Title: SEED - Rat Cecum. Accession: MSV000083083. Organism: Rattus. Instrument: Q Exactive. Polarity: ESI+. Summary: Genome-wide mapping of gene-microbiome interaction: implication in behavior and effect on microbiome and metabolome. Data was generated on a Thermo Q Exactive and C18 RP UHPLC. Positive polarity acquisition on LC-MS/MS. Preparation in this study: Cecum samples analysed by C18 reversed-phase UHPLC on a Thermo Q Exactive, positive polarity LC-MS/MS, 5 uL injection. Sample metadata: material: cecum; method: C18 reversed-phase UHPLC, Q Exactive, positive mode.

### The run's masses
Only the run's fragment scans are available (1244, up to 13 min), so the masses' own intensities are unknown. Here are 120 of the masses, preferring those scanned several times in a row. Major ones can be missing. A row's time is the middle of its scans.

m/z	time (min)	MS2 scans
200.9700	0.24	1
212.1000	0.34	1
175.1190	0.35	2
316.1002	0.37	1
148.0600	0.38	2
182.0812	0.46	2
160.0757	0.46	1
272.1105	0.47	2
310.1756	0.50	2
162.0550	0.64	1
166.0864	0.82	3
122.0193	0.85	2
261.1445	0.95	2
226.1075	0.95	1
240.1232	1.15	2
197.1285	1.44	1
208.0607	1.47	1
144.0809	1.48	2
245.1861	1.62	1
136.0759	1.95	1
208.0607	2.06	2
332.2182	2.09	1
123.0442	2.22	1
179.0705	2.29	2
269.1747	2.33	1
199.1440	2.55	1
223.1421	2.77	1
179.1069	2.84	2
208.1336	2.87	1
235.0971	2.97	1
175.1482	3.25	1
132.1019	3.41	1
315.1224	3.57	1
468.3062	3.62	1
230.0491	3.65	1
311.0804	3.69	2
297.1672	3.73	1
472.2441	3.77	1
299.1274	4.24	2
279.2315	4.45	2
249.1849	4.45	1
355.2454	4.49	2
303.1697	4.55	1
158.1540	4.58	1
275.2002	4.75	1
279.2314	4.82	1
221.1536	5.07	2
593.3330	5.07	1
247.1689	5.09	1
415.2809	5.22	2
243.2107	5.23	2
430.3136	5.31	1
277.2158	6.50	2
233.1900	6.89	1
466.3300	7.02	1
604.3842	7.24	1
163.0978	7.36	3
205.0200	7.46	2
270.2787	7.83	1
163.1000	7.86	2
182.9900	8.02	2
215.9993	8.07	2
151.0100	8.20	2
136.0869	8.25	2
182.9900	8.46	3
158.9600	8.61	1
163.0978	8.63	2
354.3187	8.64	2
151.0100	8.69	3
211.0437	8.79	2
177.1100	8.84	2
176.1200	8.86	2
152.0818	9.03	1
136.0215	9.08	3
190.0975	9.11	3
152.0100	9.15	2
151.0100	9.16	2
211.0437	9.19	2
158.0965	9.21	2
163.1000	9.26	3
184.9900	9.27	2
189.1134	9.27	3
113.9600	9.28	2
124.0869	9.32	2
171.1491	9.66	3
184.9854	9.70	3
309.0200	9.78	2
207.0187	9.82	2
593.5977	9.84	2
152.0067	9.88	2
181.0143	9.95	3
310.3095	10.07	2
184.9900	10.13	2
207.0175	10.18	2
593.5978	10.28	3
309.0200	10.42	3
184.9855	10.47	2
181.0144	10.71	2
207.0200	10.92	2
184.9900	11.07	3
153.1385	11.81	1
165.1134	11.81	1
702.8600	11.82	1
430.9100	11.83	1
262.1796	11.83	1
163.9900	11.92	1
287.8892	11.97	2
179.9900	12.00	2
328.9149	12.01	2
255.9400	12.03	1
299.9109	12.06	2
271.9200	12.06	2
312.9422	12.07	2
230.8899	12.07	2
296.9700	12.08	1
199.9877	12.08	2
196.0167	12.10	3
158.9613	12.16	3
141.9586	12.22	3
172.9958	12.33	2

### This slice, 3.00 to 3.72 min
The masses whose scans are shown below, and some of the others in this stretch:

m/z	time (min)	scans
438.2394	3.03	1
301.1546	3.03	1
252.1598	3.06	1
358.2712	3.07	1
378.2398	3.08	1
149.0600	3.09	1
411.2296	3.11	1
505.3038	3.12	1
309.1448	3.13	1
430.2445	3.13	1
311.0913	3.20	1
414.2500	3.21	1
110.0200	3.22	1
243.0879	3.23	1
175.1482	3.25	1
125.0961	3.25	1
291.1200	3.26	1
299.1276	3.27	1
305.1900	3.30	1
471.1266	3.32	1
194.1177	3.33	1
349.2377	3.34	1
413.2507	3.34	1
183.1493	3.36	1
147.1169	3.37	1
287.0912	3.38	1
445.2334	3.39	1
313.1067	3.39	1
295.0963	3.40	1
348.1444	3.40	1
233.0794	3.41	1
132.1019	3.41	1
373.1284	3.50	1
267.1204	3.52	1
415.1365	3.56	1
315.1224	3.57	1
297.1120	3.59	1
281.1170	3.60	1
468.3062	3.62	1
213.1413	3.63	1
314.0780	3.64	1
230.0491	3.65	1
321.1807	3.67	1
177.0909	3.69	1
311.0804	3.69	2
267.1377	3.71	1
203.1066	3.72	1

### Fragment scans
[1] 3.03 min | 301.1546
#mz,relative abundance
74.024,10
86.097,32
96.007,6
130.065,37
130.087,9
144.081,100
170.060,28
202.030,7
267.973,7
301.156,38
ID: Composition C17H21N2O3+; not identified further.
Peaks: 301.156 C17H21N2O3+ precursor | 170.060 C11H8NO+ | 144.081 C10H10N+ | 130.087 C6H12NO2+ | 130.065 C9H8N+ | 86.097 C5H12N+ | 74.024 C2H4NO2+

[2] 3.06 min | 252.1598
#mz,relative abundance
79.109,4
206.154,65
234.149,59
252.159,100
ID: Likely formula C14H21NO3 ([M+H]+, ion C14H22NO3+).
Peaks: 252.159 C14H22NO3+ precursor | 234.149 C14H20NO2+ loss of H2O | 206.154 C13H20NO+ loss of CH2O2
Candidates for C14H21NO3 [M+H]+, with the chance of each: 0.07 CCN1C(=O)C2C3CC4C(OC1(C(C)C)C42)C3O | 0.04 O=C(O)C1CCC1C(=O)N1CC2CCCCC2C1 | 0.04 CCCCN1CCC2C=CCC(C(=O)O)C2C1=O | 0.85 other

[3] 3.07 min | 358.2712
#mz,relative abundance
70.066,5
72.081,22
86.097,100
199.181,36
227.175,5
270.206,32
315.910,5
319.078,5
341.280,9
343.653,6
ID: Likely formula C18H35N3O4 ([M+H]+, ion C18H36N3O4+).
Peaks: 270.206 C15H28NO3+ loss of C3H8N2O | 227.175 C12H23N2O2+ | 199.181 C11H23N2O+ | 86.097 C5H12N+ | 72.081 C4H10N+ | 70.066 C4H8N+
Candidates for C18H35N3O4 [M+H]+, with the chance of each: 0.15 Leu-leu-leu, CC(C)CC(N)C(=O)NC(CC(C)C)C(=O)NC(CC(C)C)C(=O)O | 0.04 Ile-Ile-Ile, CCC(C)C(N)C(=O)NC(C(=O)NC(C(=O)O)C(C)CC)C(C)CC | 0.81 other

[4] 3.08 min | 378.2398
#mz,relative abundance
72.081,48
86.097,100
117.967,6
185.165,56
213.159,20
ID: Likely formula C20H31N3O4 ([M+H]+, ion C20H32N3O4+). A better scan would help confirm this.
Peaks: 213.159 C11H21N2O2+ | 185.165 C10H21N2O+ | 86.097 C5H12N+ | 72.081 C4H10N+
Candidates for C20H31N3O4 [M+H]+, with the chance of each: 0.13 Val-Leu-Phe, CC(C)CC(NC(=O)C(N)C(C)C)C(=O)NC(Cc1ccccc1)C(=O)O | 0.06 Val-Ile-Phe, CCC(C)C(NC(=O)C(N)C(C)C)C(=O)NC(Cc1ccccc1)C(=O)O | 0.81 other

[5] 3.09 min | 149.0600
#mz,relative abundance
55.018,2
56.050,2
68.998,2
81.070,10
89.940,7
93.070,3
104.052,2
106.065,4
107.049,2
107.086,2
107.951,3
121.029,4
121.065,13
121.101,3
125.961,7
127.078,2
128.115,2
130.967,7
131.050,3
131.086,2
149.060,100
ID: Composition C9H9O2+; not identified further.

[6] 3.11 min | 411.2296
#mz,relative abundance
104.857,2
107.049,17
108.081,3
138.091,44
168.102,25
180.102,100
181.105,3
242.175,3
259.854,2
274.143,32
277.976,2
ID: Likely formula C24H30N2O4 ([M+H]+, ion C24H31N2O4+).
Peaks: 274.143 C16H20NO3+ | 180.102 C10H14NO2+ | 168.102 C9H14NO2+ | 138.091 C8H12NO+ | 107.049 C7H7O+

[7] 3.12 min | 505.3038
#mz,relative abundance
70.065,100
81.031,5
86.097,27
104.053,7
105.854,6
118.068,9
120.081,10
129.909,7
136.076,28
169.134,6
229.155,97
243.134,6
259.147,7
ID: Tentatively CCC(C)C(NC(=O)C1CCCN1C(=O)C(NC(=O)C(N)Cc1ccc(O)cc1)C(C)CC)C(=O)O or a related isomer (C26H40N4O6, [M+H]+).
Peaks: 259.147 C20H19+ | 243.134 C11H19N2O4+ | 229.155 C11H21N2O3+ | 169.134 C9H17N2O+ | 136.076 C8H10NO+ | 120.081 C8H10N+ | 86.097 C5H12N+ | 70.065 C4H8N+

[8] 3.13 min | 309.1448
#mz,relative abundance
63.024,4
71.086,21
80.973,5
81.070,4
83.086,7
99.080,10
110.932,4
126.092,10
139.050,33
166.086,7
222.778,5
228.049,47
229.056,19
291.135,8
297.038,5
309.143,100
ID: Likely formula C15H20N2O5 ([M+H]+, ion C15H21N2O5+). A better scan would help confirm this.
Peaks: 309.143 C15H21N2O5+ precursor | 291.135 C15H19N2O4+ loss of H2O | 166.086 C9H12NO2+ | 139.050 C6H7N2O2+ | 126.092 C7H12NO+ | 99.080 C6H11O+ | 83.086 C6H11+ | 81.070 C6H9+ | 71.086 C5H11+

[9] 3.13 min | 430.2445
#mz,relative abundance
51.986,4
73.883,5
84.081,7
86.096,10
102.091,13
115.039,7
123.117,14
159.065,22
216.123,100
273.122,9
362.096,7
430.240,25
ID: [M+H]+ of C21H35NO8, probably COC(=O)CCC(=O)OCCN1C(C)(C)CC(OC(=O)CCC(=O)OC)CC1(C)C.
Peaks: 430.240 C21H36NO8+ precursor | 216.123 C10H18NO4+ | 159.065 C7H11O4+ (piece *CCOC(=O)CCC(=O)OC) | 123.117 C9H15+ | 115.039 C5H7O3+ (piece *C(=O)CCC(=O)OC) | 102.091 C5H12NO+ | 86.096 C5H12N+ | 84.081 C5H10N+ tetrahydropyridinium (piperidine type)
Candidates for C21H35NO8 [M+H]+, with the chance of each: 0.75 COC(=O)CCC(=O)OCCN1C(C)(C)CC(OC(=O)CCC(=O)OC)CC1(C)C | 0.25 other

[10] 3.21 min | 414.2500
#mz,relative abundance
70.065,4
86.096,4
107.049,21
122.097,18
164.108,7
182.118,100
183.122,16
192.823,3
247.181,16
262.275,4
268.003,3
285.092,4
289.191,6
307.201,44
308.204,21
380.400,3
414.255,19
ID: By mass alone: 164.108 C10H14NO+, 122.097 C8H12N+, 107.049 C7H7O+.

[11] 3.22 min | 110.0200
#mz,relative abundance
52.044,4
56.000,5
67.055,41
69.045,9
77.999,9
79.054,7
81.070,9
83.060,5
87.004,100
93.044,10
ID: Likely inorganic or metal-containing ion. A better scan would help confirm this.

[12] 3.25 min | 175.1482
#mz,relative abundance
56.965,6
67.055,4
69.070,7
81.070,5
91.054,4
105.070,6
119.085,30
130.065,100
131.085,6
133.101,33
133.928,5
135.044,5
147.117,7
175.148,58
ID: Composition C13H19+; not identified further.

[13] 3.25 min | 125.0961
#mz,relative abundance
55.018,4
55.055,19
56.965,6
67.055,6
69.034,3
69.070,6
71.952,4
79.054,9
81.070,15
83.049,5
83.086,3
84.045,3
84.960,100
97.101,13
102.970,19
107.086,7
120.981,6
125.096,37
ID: Likely formula C8H12O ([M+H]+, ion C8H13O+). Much of the strong signal is not assigned to this ion.

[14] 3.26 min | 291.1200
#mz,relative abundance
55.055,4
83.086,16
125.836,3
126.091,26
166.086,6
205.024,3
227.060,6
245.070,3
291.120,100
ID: Tentative composition C14H20NaO5+. A better scan would help confirm this.

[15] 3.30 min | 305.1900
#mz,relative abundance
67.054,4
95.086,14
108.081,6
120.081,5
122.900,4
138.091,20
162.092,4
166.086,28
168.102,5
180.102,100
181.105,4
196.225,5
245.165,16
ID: By mass alone: 95.086 C7H11+.

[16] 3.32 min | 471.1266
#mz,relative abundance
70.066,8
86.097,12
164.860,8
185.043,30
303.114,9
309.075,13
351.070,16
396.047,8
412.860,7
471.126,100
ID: Mass differences fit C6H10O5 to 309.075. By mass alone: 86.097 C5H12N+, 70.066 C4H8N+. Possible markers: 86.097 (leucine or isoleucine immonium), 70.066 (proline immonium).

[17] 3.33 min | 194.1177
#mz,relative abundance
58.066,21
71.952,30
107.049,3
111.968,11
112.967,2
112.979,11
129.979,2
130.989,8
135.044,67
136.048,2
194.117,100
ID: Likely formula C11H16NO2 ([M]+, ion C11H16NO2+).
Peaks: 194.117 C11H16NO2+ precursor | 135.044 C8H7O2+ loss of C3H9N | 107.049 C7H7O+ loss of C4H9NO | 58.066 C3H8N+
Candidates for C11H16NO2 [M]+, with the chance of each: 0.48 (4-carboxyphenyl)methyl-trimethylazanium, C[N+](C)(C)Cc1ccc(C(=O)O)cc1 | 0.03 (3-carboxyphenyl)methyl-trimethylazanium, C[N+](C)(C)Cc1cccc(C(=O)O)c1 | 0.49 other

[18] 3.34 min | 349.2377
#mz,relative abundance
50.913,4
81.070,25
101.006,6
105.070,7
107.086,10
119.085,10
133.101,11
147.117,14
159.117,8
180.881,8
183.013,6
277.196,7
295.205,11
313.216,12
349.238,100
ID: Tentatively Alfadolone, CC12CC(=O)C3C(CCC4CC(O)CCC43C)C1CCC2C(=O)CO (C21H32O4, [M+H]+). Likely class: Steroids and steroid derivatives.
Peaks: 349.238 C21H33O4+ precursor | 313.216 C21H29O2+ loss of 2 H2O | 295.205 C21H27O+ loss of 3 H2O | 277.196 C21H25+ | 159.117 C12H15+ | 147.117 C11H15+ | 133.101 C10H13+ | 119.085 C9H11+ | 107.086 C8H11+ | 105.070 C8H9+ | 81.070 C6H9+
Candidates for C21H32O4 [M+H]+, with the chance of each: 0.62 Alfadolone, CC12CC(=O)C3C(CCC4CC(O)CCC43C)C1CCC2C(=O)CO | 0.05 CC(=O)C1(O)CCC2C3CCC4CC(O)CCC4(C)C3C(=O)CC21C | 0.04 CC12CCC(O)CC1CCC1C2CCC2(C)C1CC1OC12C(=O)CO | 0.29 other

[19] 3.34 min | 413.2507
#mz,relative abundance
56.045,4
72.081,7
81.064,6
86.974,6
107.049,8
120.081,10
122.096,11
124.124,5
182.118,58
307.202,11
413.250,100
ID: By mass alone: 122.096 C8H12N+, 120.081 C8H10N+, 107.049 C7H7O+, 72.081 C4H10N+. Possible markers: 120.081 (phenylalanine immonium).

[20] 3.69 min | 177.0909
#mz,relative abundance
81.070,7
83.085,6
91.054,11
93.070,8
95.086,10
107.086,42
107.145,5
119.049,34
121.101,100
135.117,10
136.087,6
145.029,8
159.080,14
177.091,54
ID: Composition C11H13O2+; not identified further.
Peaks: 177.091 C11H13O2+ precursor | 159.080 C11H11O+ loss of H2O | 121.101 C9H13+ loss of C2O2 | 119.049 C8H7O+ loss of C3H6O | 107.086 C8H11+ loss of C3H2O2 | 95.086 C7H11+ loss of C4H2O2 | 93.070 C7H9+ loss of C4H4O2 | 91.054 C7H7+ loss of C4H6O2 | 81.070 C6H9+ loss of C5H4O2

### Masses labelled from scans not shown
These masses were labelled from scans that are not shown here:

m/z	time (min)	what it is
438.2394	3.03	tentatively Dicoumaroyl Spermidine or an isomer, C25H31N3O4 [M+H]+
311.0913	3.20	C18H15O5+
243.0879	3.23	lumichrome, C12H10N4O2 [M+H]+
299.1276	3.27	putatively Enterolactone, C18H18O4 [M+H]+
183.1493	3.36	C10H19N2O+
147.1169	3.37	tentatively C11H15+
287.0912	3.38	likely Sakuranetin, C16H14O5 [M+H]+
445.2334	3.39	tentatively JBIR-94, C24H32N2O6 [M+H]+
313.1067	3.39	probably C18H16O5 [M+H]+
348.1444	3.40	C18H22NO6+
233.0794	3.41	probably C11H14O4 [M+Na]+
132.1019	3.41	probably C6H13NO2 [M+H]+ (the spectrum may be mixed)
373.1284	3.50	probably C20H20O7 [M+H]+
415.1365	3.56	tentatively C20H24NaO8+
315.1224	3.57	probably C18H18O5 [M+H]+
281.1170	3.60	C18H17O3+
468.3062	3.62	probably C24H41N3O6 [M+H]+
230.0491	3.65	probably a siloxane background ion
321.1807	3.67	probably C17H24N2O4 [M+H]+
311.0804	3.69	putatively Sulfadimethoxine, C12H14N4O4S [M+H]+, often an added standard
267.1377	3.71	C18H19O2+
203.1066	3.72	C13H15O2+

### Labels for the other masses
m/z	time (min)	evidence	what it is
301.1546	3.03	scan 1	C17H21N2O3+
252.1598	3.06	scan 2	probably C14H21NO3 [M+H]+
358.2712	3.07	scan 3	probably C18H35N3O4 [M+H]+
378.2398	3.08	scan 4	probably C20H31N3O4 [M+H]+
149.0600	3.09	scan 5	probably C9H9O2+
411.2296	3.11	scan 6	probably C24H30N2O4 [M+H]+
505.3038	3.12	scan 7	tentatively CCC(C)C(NC(=O)C1CCCN1C(=O)C(NC(=O)C(N)Cc1ccc(O)cc1)C(C)CC)C(=O)O or an isomer, C26H40N4O6 [M+H]+
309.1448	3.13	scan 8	probably C15H20N2O5 [M+H]+
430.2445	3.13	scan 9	likely COC(=O)CCC(=O)OCCN1C(C)(C)CC(OC(=O)CCC(=O)OC)CC1(C)C, C21H35NO8 [M+H]+, usually a lab contaminant
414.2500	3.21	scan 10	unlabelled
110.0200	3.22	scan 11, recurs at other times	probably an inorganic or metal-containing ion (perhaps background, or a peak's tail)
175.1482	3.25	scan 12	probably C13H19+
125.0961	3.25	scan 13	probably C8H12O [M+H]+ (the spectrum may be mixed)
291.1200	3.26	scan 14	tentatively C14H20NaO5+
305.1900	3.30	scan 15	unlabelled
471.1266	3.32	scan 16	unlabelled
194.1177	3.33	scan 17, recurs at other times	probably C11H16NO2 [M]+ (perhaps background, or a peak's tail)
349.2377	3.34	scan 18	tentatively Alfadolone, C21H32O4 [M+H]+
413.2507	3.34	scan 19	unlabelled
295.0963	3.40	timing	probably [M+H-H2O]+ of the molecule that gives 313.1067 (C18H16O5)
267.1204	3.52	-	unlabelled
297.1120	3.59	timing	probably [M+H-H2O]+ of the molecule that gives 315.1224 (C18H18O5)
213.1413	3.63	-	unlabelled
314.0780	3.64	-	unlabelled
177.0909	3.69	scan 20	C11H13O2+

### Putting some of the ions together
- At 3.39 min, 2 masses probably come from one molecule, C18H16O5: 313.1067 [M+H]+ and 295.0963 [M+H-H2O]+.
- At 3.57 min, 2 masses probably come from one molecule, C18H18O5: 315.1224 [M+H]+ and 297.1120 [M+H-H2O]+.